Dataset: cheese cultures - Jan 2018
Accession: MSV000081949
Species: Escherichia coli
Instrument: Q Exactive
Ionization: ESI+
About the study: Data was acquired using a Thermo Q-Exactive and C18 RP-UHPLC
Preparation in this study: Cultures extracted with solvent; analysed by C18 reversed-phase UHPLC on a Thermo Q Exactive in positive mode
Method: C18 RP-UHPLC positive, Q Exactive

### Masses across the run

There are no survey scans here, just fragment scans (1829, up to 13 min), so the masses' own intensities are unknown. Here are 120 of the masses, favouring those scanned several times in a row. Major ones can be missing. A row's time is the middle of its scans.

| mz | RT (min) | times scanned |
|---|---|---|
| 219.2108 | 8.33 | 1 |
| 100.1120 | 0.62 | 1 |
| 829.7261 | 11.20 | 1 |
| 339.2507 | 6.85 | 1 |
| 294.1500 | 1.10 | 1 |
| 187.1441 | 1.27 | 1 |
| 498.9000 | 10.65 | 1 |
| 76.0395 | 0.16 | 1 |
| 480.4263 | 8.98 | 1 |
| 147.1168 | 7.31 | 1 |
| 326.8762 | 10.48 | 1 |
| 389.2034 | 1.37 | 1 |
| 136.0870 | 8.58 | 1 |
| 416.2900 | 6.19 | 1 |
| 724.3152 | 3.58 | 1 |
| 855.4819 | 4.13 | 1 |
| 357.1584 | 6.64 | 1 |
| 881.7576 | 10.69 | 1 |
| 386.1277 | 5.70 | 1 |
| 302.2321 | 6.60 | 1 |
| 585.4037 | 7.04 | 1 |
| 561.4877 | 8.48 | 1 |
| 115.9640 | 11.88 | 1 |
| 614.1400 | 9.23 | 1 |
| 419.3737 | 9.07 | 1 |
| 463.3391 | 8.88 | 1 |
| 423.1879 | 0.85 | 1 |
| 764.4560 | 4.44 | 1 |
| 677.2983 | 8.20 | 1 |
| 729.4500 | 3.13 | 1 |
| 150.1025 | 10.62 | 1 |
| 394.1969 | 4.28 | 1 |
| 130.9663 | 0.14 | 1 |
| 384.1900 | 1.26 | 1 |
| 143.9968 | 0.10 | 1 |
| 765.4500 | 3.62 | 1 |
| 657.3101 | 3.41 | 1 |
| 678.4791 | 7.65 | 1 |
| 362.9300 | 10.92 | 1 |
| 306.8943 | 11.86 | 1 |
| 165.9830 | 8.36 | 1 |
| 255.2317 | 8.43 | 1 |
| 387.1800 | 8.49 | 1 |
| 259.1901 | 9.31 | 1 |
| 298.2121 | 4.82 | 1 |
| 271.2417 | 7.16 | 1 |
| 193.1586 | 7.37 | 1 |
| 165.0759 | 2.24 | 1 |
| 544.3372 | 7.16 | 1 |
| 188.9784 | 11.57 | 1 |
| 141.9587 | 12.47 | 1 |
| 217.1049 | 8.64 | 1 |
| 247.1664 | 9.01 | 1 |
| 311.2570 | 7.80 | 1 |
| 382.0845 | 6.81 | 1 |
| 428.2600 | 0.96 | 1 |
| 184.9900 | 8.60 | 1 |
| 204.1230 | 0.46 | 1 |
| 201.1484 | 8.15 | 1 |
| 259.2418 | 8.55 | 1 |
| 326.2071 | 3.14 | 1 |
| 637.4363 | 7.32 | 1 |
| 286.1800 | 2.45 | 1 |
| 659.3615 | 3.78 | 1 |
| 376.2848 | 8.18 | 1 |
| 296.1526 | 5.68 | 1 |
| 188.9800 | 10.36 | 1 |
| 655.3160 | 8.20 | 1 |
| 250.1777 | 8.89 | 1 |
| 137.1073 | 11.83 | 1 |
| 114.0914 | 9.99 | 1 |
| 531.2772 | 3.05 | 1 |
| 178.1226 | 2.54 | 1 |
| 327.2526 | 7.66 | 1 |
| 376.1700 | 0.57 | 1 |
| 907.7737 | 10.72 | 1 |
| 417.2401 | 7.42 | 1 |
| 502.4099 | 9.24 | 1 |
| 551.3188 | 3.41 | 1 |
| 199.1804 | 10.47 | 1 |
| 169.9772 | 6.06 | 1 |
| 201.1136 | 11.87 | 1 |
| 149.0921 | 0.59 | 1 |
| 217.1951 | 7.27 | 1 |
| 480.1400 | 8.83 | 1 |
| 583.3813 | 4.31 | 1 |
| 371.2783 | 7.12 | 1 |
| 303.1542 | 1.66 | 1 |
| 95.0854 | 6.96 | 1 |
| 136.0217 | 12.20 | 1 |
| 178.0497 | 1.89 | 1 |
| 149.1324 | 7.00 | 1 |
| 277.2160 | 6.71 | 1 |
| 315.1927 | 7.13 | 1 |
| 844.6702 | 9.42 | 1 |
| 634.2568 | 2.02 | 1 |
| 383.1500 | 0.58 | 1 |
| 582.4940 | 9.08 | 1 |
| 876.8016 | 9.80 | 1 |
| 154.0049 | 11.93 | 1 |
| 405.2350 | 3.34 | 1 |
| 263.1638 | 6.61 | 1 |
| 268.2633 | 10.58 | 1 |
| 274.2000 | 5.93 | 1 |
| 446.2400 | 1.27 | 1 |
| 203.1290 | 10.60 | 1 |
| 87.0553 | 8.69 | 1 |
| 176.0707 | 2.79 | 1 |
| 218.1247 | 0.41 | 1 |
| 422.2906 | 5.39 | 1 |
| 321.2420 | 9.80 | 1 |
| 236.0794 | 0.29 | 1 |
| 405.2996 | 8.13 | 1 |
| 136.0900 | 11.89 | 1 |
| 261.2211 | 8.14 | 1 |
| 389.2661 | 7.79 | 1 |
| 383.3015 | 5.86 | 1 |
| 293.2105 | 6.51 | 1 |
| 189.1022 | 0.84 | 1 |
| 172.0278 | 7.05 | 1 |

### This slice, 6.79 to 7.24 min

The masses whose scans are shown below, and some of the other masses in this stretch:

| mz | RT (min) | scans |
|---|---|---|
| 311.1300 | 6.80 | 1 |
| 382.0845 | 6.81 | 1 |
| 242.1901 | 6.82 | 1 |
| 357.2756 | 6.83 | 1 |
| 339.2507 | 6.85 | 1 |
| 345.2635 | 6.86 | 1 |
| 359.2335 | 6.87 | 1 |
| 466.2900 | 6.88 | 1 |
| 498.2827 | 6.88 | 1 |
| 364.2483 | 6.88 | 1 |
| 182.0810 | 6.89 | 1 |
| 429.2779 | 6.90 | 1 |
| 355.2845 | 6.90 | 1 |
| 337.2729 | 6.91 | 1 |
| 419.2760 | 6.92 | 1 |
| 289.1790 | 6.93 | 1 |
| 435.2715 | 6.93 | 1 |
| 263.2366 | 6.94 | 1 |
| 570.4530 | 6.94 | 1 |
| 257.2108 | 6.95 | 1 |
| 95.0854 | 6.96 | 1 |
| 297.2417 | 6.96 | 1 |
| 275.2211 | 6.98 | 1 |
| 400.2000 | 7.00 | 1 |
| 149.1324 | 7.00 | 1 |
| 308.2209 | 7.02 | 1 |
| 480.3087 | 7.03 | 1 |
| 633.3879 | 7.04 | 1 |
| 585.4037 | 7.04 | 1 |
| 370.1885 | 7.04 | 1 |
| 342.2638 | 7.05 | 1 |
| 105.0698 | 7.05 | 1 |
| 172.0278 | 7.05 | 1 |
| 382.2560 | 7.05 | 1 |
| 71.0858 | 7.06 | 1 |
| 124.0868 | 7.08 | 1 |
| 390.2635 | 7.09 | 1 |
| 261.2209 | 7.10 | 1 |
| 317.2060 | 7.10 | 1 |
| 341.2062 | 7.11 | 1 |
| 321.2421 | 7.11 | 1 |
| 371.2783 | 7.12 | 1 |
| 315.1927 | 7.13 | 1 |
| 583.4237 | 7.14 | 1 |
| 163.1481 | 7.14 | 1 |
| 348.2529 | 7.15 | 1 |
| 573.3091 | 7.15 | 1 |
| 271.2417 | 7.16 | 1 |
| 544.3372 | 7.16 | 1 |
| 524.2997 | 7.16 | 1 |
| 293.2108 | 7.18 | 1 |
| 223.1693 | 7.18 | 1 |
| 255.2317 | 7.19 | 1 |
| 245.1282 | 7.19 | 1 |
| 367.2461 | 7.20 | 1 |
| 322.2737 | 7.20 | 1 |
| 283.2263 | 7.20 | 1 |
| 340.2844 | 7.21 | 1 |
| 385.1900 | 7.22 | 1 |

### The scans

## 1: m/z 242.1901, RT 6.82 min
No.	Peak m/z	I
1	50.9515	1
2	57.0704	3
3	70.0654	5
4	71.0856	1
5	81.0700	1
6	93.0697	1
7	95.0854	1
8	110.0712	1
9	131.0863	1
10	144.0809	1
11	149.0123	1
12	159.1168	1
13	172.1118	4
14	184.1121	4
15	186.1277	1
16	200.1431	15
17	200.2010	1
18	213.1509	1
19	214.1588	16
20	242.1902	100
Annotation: Ion formula C17H24N+; adduct and structure open.
Annotated peaks: 57.0704 C4H9+; 70.0654 C4H8N+; 71.0856 C5H11+; 81.0700 C6H9+; 95.0854 C7H11+; 159.1168 C12H15+ (loss of C5H9N); 172.1118 C12H14N+ (loss of C5H10); 184.1121 C13H14N+ (loss of C4H10); 186.1277 C13H16N+ (loss of C4H8); 200.1431 C14H18N+ (loss of C3H6); 214.1588 C15H20N+ (loss of C2H4); 242.1902 C17H24N+ (precursor)

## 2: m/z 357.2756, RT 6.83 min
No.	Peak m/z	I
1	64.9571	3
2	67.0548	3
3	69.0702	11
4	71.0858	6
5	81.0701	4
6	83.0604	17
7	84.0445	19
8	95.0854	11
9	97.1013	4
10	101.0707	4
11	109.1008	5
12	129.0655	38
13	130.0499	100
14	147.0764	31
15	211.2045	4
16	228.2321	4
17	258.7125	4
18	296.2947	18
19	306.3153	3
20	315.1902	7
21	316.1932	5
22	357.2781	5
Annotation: Tentatively Gln-C14:0, CCCCCCCCCCCCCC(=O)NC(CCC(N)=O)C(=O)O or a related isomer (C19H36N2O4, [M+H]+). Class: Carboxylic acids and derivatives.
Annotated peaks: 69.0702 C5H9+; 71.0858 C5H11+; 81.0701 C6H9+; 83.0604 C4H7N2+; 84.0445 C4H6NO+; 95.0854 C7H11+; 109.1008 C8H13+; 129.0655 C5H9N2O2+; 130.0499 C5H8NO3+; 147.0764 C5H11N2O3+; 357.2781 C19H37N2O4+ (precursor)

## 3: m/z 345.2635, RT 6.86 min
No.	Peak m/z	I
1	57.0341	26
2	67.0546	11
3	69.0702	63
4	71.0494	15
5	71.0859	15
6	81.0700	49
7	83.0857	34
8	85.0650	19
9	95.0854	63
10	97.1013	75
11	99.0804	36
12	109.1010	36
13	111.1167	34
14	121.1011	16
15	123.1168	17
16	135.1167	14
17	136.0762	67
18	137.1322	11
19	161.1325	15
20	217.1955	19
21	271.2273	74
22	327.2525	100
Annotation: Likely formula C19H36O5 ([M+H]+, ion C19H37O5+).
Annotated peaks: 57.0341 C3H5O+; 67.0546 C5H7+; 69.0702 C5H9+; 71.0494 C4H7O+; 71.0859 C5H11+; 81.0700 C6H9+; 83.0857 C6H11+; 85.0650 C5H9O+; 95.0854 C7H11+; 97.1013 C7H13+; 99.0804 C6H11O+; 109.1010 C8H13+; 111.1167 C8H15+; 121.1011 C9H13+; 123.1168 C9H15+; 135.1167 C10H15+; 137.1322 C10H17+; 161.1325 C12H17+; 217.1955 C16H25+; 271.2273 C16H31O3+ (loss of C3H6O2); 327.2525 C19H35O4+ (loss of H2O)

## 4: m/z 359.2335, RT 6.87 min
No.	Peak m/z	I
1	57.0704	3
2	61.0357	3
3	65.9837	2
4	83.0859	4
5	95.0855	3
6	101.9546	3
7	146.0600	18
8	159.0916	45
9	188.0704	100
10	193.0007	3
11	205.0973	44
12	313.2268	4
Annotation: C10:0 N-Acyl Tryptophan, C21H30N2O3, [M+H]+, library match (level 2). SMILES O=C(CCCCCCCCC)NC(Cc1c[nH]c2ccccc12)C(=O)O No standard was run, so an isomer is possible.
Annotated peaks: 83.0859 C6H11+; 95.0855 C7H11+; 146.0600 C9H8NO+; 159.0916 C10H11N2+ tryptophan immonium; 188.0704 C11H10NO2+; 205.0973 C11H13N2O2+; 313.2268 C20H29N2O+ (loss of CH2O2)

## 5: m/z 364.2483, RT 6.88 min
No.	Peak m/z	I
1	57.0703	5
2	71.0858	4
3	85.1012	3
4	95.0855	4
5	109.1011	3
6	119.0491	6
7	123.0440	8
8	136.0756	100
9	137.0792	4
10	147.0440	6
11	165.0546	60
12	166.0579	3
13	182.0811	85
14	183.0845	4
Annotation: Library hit: N-Dodecanoyl-L-Tyrosine; C21H33NO4; [M+H]+; CCCCCCCCCCCC(=O)NC(Cc1ccc(O)cc1)C(=O)O. Chain isomers are possible. (Organic acids and derivatives / Carboxylic acids and derivatives).
Annotated peaks: 57.0703 C4H9+; 71.0858 C5H11+; 85.1012 C6H13+; 95.0855 C7H11+; 109.1011 C8H13+; 119.0491 C8H7O+; 123.0440 C7H7O2+; 136.0756 C8H10NO+; 147.0440 C9H7O2+; 165.0546 C9H9O3+; 182.0811 C9H12NO3+

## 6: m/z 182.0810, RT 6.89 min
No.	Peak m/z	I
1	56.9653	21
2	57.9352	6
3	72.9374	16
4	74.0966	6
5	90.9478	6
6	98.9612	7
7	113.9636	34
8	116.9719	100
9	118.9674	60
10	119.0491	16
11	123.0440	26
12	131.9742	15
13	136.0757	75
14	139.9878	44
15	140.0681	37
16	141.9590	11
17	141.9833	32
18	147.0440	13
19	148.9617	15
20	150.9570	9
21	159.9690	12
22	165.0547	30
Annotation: Ion formula C9H12NO3+; adduct and structure open. Much of the strong signal is not assigned to this ion.

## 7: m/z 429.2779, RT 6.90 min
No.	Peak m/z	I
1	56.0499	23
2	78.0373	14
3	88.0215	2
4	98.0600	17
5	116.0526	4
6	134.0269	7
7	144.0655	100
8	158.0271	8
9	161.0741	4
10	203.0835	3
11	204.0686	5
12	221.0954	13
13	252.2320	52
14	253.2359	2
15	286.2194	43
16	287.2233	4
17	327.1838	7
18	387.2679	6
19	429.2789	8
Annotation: Best ion formula, uncertain: C22H41N2O4S+. Class: Carboxylic acids and derivatives.
Annotated peaks: 56.0499 C3H6N+; 78.0373 C2H8NS+; 98.0600 C5H8NO+; 116.0526 C5H10NS+; 134.0269 C4H8NO2S+; 144.0655 C6H10NO3+; 158.0271 C6H8NO2S+; 161.0741 C6H13N2OS+; 204.0686 C8H14NO3S+; 252.2320 C16H30NO+; 286.2194 C16H32NOS+; 387.2679 C20H39N2O3S+ (loss of C2H2O); 429.2789 C22H41N2O4S+ (precursor)

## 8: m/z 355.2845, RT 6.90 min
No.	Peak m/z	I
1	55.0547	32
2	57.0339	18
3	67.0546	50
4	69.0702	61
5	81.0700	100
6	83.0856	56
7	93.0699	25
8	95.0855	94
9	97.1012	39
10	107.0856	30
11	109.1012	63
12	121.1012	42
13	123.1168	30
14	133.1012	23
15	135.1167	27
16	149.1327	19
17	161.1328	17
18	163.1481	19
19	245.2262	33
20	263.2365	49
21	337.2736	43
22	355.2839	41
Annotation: Likely formula C21H38O4 ([M+H]+, ion C21H39O4+). Class: Fatty Acyls.
Annotated peaks: 55.0547 C4H7+; 57.0339 C3H5O+; 67.0546 C5H7+; 69.0702 C5H9+; 81.0700 C6H9+; 83.0856 C6H11+; 93.0699 C7H9+; 95.0855 C7H11+; 97.1012 C7H13+; 107.0856 C8H11+; 109.1012 C8H13+; 121.1012 C9H13+; 123.1168 C9H15+; 133.1012 C10H13+; 135.1167 C10H15+; 149.1327 C11H17+; 161.1328 C12H17+; 163.1481 C12H19+; 245.2262 C18H29+; 263.2365 C18H31O+ (loss of C3H8O3); 337.2736 C21H37O3+ (loss of H2O); 355.2839 C21H39O4+ (precursor)

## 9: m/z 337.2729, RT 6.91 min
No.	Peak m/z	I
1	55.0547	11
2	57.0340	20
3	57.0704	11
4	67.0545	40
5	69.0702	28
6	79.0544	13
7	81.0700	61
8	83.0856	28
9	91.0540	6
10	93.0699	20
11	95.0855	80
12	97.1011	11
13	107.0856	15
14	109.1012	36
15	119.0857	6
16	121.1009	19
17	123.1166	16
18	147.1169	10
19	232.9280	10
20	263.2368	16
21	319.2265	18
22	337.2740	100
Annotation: Elutes with scan 8, and the two masses fit one molecule, C21H38O4, as [M+H]+ there and [M+H-H2O]+ here. The ion is then C21H37O3+.
Annotated peaks: 55.0547 C4H7+; 57.0340 C3H5O+; 57.0704 C4H9+; 67.0545 C5H7+; 69.0702 C5H9+; 79.0544 C6H7+; 81.0700 C6H9+; 83.0856 C6H11+; 91.0540 C7H7+; 93.0699 C7H9+; 95.0855 C7H11+; 97.1011 C7H13+; 107.0856 C8H11+; 109.1012 C8H13+; 119.0857 C9H11+; 121.1009 C9H13+; 123.1166 C9H15+; 147.1169 C11H15+; 263.2368 C18H31O+ (loss of C3H6O2); 337.2740 C21H37O3+ (precursor)

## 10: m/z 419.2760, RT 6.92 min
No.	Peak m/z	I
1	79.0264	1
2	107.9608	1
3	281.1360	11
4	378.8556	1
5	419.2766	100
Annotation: Best ion formula, uncertain: C23H40NaO5+.
Annotated peaks: 281.1360 C13H22NaO5+; 419.2766 C23H40NaO5+ (precursor)

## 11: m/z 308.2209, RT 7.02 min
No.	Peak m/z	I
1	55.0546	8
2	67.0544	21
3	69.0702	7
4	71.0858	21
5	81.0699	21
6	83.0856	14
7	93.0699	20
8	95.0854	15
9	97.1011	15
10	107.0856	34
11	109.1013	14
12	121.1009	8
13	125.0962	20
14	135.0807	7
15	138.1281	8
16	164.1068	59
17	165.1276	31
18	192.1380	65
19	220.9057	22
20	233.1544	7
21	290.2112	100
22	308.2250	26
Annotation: Ion formula C18H30NO3+; adduct and structure open.
Annotated peaks: 55.0546 C4H7+; 67.0544 C5H7+; 69.0702 C5H9+; 71.0858 C5H11+; 81.0699 C6H9+; 83.0856 C6H11+; 93.0699 C7H9+; 95.0854 C7H11+; 97.1011 C7H13+; 107.0856 C8H11+; 109.1013 C8H13+; 121.1009 C9H13+; 125.0962 C8H13O+; 135.0807 C9H11O+; 138.1281 C9H16N+; 164.1068 C10H14NO+; 165.1276 C11H17O+; 192.1380 C12H18NO+; 233.1544 C15H21O2+ (loss of C3H9NO); 290.2112 C18H28NO2+ (loss of H2O); 308.2250 C18H30NO3+ (precursor)

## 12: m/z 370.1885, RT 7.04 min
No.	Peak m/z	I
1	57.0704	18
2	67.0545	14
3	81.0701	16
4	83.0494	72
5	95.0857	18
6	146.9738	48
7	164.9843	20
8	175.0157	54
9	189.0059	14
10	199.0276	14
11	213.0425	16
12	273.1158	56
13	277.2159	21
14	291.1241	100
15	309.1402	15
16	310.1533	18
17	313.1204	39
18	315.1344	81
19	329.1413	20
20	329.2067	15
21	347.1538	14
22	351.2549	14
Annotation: Fragments with one fitting formula: 95.0857 C7H11+, 83.0494 C5H7O+, 81.0701 C6H9+, 67.0545 C5H7+, 57.0704 C4H9+. No confident formula. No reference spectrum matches.

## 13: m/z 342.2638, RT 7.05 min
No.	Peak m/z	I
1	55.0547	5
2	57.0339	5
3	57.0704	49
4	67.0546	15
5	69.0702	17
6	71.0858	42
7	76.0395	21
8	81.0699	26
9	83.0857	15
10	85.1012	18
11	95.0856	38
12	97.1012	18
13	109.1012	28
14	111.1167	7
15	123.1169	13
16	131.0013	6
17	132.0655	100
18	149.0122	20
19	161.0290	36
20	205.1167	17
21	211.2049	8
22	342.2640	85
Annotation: Ion formula C19H36NO4+; adduct and structure open.
Annotated peaks: 55.0547 C4H7+; 57.0339 C3H5O+; 57.0704 C4H9+; 67.0546 C5H7+; 69.0702 C5H9+; 71.0858 C5H11+; 76.0395 C2H6NO2+; 81.0699 C6H9+; 83.0857 C6H11+; 85.1012 C6H13+; 95.0856 C7H11+; 97.1012 C7H13+; 109.1012 C8H13+; 111.1167 C8H15+; 123.1169 C9H15+; 132.0655 C5H10NO3+; 211.2049 C14H27O+; 342.2640 C19H36NO4+ (precursor)

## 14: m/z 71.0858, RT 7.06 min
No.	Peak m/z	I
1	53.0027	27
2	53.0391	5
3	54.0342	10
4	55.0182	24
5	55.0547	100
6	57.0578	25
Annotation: Ion formula C5H11+; adduct and structure open. Possibly formed in the source.
Annotated peaks: 55.0547 C4H7+ (loss of CH4)

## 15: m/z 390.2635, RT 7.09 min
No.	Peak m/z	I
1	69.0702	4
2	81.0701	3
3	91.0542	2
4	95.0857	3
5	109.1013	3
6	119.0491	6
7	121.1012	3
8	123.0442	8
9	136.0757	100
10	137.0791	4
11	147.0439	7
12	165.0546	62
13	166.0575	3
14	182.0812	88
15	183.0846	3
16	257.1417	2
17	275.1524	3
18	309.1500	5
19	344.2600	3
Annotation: A weak lead: FA 14:1 amide of tyrosine, C23H35NO4, [M+H]+.
Annotated peaks: 119.0491 C8H7O+; 123.0442 C7H7O2+; 136.0757 C8H10NO+; 147.0439 C9H7O2+; 165.0546 C9H9O3+; 182.0812 C9H12NO3+

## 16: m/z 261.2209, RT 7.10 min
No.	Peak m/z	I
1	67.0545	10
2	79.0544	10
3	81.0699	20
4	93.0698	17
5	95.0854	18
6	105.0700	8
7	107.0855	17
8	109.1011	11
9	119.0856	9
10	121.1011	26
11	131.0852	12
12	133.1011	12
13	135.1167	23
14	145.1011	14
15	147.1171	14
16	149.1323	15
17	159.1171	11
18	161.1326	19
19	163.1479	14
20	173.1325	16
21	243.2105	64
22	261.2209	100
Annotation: Ion formula C18H29O+; adduct and structure open.
Annotated peaks: 67.0545 C5H7+; 79.0544 C6H7+; 81.0699 C6H9+; 93.0698 C7H9+; 95.0854 C7H11+; 105.0700 C8H9+; 107.0855 C8H11+; 109.1011 C8H13+; 119.0856 C9H11+; 121.1011 C9H13+; 131.0852 C10H11+; 133.1011 C10H13+; 135.1167 C10H15+; 145.1011 C11H13+; 147.1171 C11H15+; 149.1323 C11H17+; 159.1171 C12H15+; 161.1326 C12H17+; 163.1479 C12H19+ (loss of C6H10O); 173.1325 C13H17+ (loss of C5H12O); 243.2105 C18H27+ (loss of H2O); 261.2209 C18H29O+ (precursor)

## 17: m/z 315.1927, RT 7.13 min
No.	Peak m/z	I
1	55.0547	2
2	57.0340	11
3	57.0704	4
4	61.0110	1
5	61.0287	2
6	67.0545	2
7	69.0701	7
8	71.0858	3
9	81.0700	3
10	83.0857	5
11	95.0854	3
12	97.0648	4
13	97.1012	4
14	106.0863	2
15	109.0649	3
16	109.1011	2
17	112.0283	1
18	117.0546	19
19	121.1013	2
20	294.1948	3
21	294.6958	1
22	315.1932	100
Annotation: Ion formula C18H28NaO3+; adduct and structure open. Another ion of the same compound would help confirm this.
Annotated peaks: 55.0547 C4H7+; 57.0340 C3H5O+; 57.0704 C4H9+; 61.0287 C2H5O2+; 67.0545 C5H7+; 69.0701 C5H9+; 71.0858 C5H11+; 81.0700 C6H9+; 83.0857 C6H11+; 95.0854 C7H11+; 97.0648 C6H9O+; 97.1012 C7H13+; 109.0649 C7H9O+; 109.1011 C8H13+; 117.0546 C5H9O3+; 121.1013 C9H13+; 315.1932 C18H28NaO3+ (precursor)

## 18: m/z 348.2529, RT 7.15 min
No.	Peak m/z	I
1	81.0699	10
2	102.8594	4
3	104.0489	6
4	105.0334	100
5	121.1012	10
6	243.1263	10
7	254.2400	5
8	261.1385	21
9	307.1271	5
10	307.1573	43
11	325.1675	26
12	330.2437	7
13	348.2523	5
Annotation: Ion formula C21H34NO3+; adduct and structure open. Class: Benzene and substituted derivatives.
Annotated peaks: 81.0699 C6H9+; 104.0489 C7H6N+; 105.0334 C7H5O+; 121.1012 C9H13+; 330.2437 C21H32NO2+ (loss of H2O); 348.2523 C21H34NO3+ (precursor)

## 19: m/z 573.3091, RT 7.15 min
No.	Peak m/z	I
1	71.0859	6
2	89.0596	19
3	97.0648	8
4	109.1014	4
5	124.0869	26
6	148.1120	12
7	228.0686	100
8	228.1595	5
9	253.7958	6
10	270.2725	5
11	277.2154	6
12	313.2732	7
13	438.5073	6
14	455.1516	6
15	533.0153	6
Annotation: Fragments with one fitting formula: 148.1120 C10H14N+, 124.0869 C6H10N3+, 97.0648 C6H9O+, 89.0596 C4H9O2+, 71.0859 C5H11+. No confident formula. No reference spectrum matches.

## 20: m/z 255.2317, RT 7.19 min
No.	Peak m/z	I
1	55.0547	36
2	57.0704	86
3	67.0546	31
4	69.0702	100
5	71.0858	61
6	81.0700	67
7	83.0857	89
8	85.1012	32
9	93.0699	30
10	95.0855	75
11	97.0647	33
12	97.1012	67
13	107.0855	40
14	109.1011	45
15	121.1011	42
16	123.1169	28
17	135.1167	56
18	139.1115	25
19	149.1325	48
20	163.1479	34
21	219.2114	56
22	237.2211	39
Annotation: Ion formula C16H31O2+; adduct and structure open. Class: Fatty Acyls.
Annotated peaks: 55.0547 C4H7+; 57.0704 C4H9+; 67.0546 C5H7+; 69.0702 C5H9+; 71.0858 C5H11+; 81.0700 C6H9+; 83.0857 C6H11+; 85.1012 C6H13+; 93.0699 C7H9+; 95.0855 C7H11+; 97.0647 C6H9O+; 97.1012 C7H13+; 107.0855 C8H11+; 109.1011 C8H13+; 121.1011 C9H13+; 123.1169 C9H15+; 135.1167 C10H15+; 139.1115 C9H15O+; 219.2114 C16H27+ (loss of 2 H2O); 237.2211 C16H29O+ (loss of H2O)

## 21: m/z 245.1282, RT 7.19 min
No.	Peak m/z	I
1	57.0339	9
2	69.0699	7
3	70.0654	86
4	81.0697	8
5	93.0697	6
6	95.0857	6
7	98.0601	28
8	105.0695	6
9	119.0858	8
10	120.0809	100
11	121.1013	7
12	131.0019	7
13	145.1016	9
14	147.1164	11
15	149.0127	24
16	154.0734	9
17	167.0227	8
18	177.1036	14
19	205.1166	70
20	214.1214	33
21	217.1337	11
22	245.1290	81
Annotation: Ion formula C14H17N2O2+; adduct and structure open. Class: Carboxylic acids and derivatives.
Structure candidates, most likely first: 0.28 cyclo(L-Phe-D-Pro), O=C1NC(Cc2ccccc2)C(=O)N2CCCC12 as [M+H]+; 0.05 Prolylyphenylalanine, O=C(O)C(Cc1ccccc1)NC(=O)C1CCCN1 as [M+H-H2O]+; 0.67 other
Annotated peaks: 57.0339 C3H5O+; 69.0699 C5H9+; 70.0654 C4H8N+; 81.0697 C6H9+; 93.0697 C7H9+; 95.0857 C7H11+; 98.0601 C5H8NO+; 105.0695 C8H9+; 119.0858 C9H11+; 120.0809 C8H10N+; 121.1013 C9H13+; 145.1016 C11H13+; 147.1164 C11H15+ (loss of C3H2N2O2); 217.1337 C13H17N2O+ (loss of CO); 245.1290 C14H17N2O2+ (precursor)

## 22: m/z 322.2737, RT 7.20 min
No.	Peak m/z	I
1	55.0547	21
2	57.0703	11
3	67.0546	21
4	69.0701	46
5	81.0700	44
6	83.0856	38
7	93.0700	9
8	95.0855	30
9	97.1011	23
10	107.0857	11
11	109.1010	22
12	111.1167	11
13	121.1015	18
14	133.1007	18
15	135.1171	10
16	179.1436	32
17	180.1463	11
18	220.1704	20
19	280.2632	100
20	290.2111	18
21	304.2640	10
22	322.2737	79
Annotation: Ion formula C20H36NO2+; adduct and structure open.
Annotated peaks: 55.0547 C4H7+; 57.0703 C4H9+; 67.0546 C5H7+; 69.0701 C5H9+; 81.0700 C6H9+; 83.0856 C6H11+; 93.0700 C7H9+; 95.0855 C7H11+; 97.1011 C7H13+; 107.0857 C8H11+; 109.1010 C8H13+; 111.1167 C8H15+; 121.1015 C9H13+; 133.1007 C10H13+; 135.1171 C10H15+; 179.1436 C12H19O+; 220.1704 C14H22NO+; 280.2632 C18H34NO+ (loss of C2H2O); 304.2640 C20H34NO+ (loss of H2O); 322.2737 C20H36NO2+ (precursor)

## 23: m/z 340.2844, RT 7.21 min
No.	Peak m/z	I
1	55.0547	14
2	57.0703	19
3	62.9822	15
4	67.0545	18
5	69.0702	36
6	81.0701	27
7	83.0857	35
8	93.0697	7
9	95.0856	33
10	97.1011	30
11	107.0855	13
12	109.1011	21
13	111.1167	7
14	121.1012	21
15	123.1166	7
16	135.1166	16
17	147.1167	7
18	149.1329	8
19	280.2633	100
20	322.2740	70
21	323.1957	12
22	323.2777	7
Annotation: Ion formula C20H38NO3+; adduct and structure open.
Annotated peaks: 55.0547 C4H7+; 57.0703 C4H9+; 67.0545 C5H7+; 69.0702 C5H9+; 81.0701 C6H9+; 83.0857 C6H11+; 93.0697 C7H9+; 95.0856 C7H11+; 97.1011 C7H13+; 107.0855 C8H11+; 109.1011 C8H13+; 111.1167 C8H15+; 121.1012 C9H13+; 123.1166 C9H15+; 135.1166 C10H15+; 147.1167 C11H15+; 149.1329 C11H17+; 280.2633 C18H34NO+ (loss of C2H4O2); 322.2740 C20H36NO2+ (loss of H2O)

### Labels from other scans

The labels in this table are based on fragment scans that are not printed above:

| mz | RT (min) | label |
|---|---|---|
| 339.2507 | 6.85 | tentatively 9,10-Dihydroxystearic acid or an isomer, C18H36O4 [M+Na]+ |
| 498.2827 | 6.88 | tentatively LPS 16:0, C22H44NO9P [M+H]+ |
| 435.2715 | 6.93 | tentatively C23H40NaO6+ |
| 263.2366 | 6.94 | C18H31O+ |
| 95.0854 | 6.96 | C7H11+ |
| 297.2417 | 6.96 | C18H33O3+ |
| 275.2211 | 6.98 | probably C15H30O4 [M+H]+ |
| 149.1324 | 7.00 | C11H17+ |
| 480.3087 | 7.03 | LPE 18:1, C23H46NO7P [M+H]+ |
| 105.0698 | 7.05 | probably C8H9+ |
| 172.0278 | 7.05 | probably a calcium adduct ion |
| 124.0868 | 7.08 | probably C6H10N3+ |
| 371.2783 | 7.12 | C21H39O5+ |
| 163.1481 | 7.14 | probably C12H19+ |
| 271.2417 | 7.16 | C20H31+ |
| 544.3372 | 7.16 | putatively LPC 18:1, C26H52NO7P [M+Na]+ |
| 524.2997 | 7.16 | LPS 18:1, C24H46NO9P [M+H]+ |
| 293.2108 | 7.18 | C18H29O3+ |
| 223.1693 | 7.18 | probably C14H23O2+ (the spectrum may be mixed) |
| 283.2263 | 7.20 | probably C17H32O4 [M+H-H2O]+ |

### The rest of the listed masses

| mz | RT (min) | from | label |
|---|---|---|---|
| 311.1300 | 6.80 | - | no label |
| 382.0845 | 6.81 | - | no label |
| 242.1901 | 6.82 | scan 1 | C17H24N+ |
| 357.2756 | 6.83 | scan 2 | tentatively Gln-C14:0 or an isomer, C19H36N2O4 [M+H]+ |
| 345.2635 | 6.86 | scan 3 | probably C19H36O5 [M+H]+ |
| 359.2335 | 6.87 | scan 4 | putatively C10:0 N-Acyl Tryptophan, C21H30N2O3 [M+H]+ |
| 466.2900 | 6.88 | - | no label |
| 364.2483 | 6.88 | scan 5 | putatively N-Dodecanoyl-L-Tyrosine or an isomer, C21H33NO4 [M+H]+ |
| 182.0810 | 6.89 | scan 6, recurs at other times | probably C9H12NO3+ (the spectrum may be mixed) (perhaps background, or a peak's tail) |
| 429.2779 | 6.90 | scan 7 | tentatively C22H41N2O4S+ |
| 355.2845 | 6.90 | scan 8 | probably C21H38O4 [M+H]+ |
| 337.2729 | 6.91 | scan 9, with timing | probably [M+H-H2O]+ of the molecule that gives 355.2845 (C21H38O4) |
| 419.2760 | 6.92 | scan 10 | tentatively C23H40NaO5+ |
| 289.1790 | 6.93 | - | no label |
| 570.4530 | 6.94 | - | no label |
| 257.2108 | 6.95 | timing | probably [M+H-H2O]+ of the molecule that gives 275.2211 (C15H30O4) |
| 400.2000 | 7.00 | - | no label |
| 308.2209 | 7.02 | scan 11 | C18H30NO3+ |
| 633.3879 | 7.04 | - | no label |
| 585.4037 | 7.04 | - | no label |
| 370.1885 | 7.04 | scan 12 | no label |
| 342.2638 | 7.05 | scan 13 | C19H36NO4+ |
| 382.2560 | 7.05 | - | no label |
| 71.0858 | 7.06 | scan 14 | probably C5H11+ |
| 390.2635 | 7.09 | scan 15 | tentatively FA 14:1 amide of tyrosine, C23H35NO4 [M+H]+ |
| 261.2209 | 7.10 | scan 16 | C18H29O+ |
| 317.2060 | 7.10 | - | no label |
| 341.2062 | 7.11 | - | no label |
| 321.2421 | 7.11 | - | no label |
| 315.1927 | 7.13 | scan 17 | probably C18H28NaO3+ |
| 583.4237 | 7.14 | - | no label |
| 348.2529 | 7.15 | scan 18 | C21H34NO3+ |
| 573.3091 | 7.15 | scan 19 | no label |
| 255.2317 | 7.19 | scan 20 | C16H31O2+ |
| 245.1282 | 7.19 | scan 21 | C14H17N2O2+ |
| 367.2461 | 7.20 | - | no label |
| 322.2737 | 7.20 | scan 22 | C20H36NO2+ |
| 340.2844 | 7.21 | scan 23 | C20H38NO3+ |
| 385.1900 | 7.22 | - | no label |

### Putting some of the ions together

- At 6.90 min, 2 masses probably come from one molecule, C21H38O4: 355.2845 [M+H]+ and 337.2729 [M+H-H2O]+.
- At 6.98 min, 2 masses probably come from one molecule, C15H30O4: 275.2211 [M+H]+ and 257.2108 [M+H-H2O]+.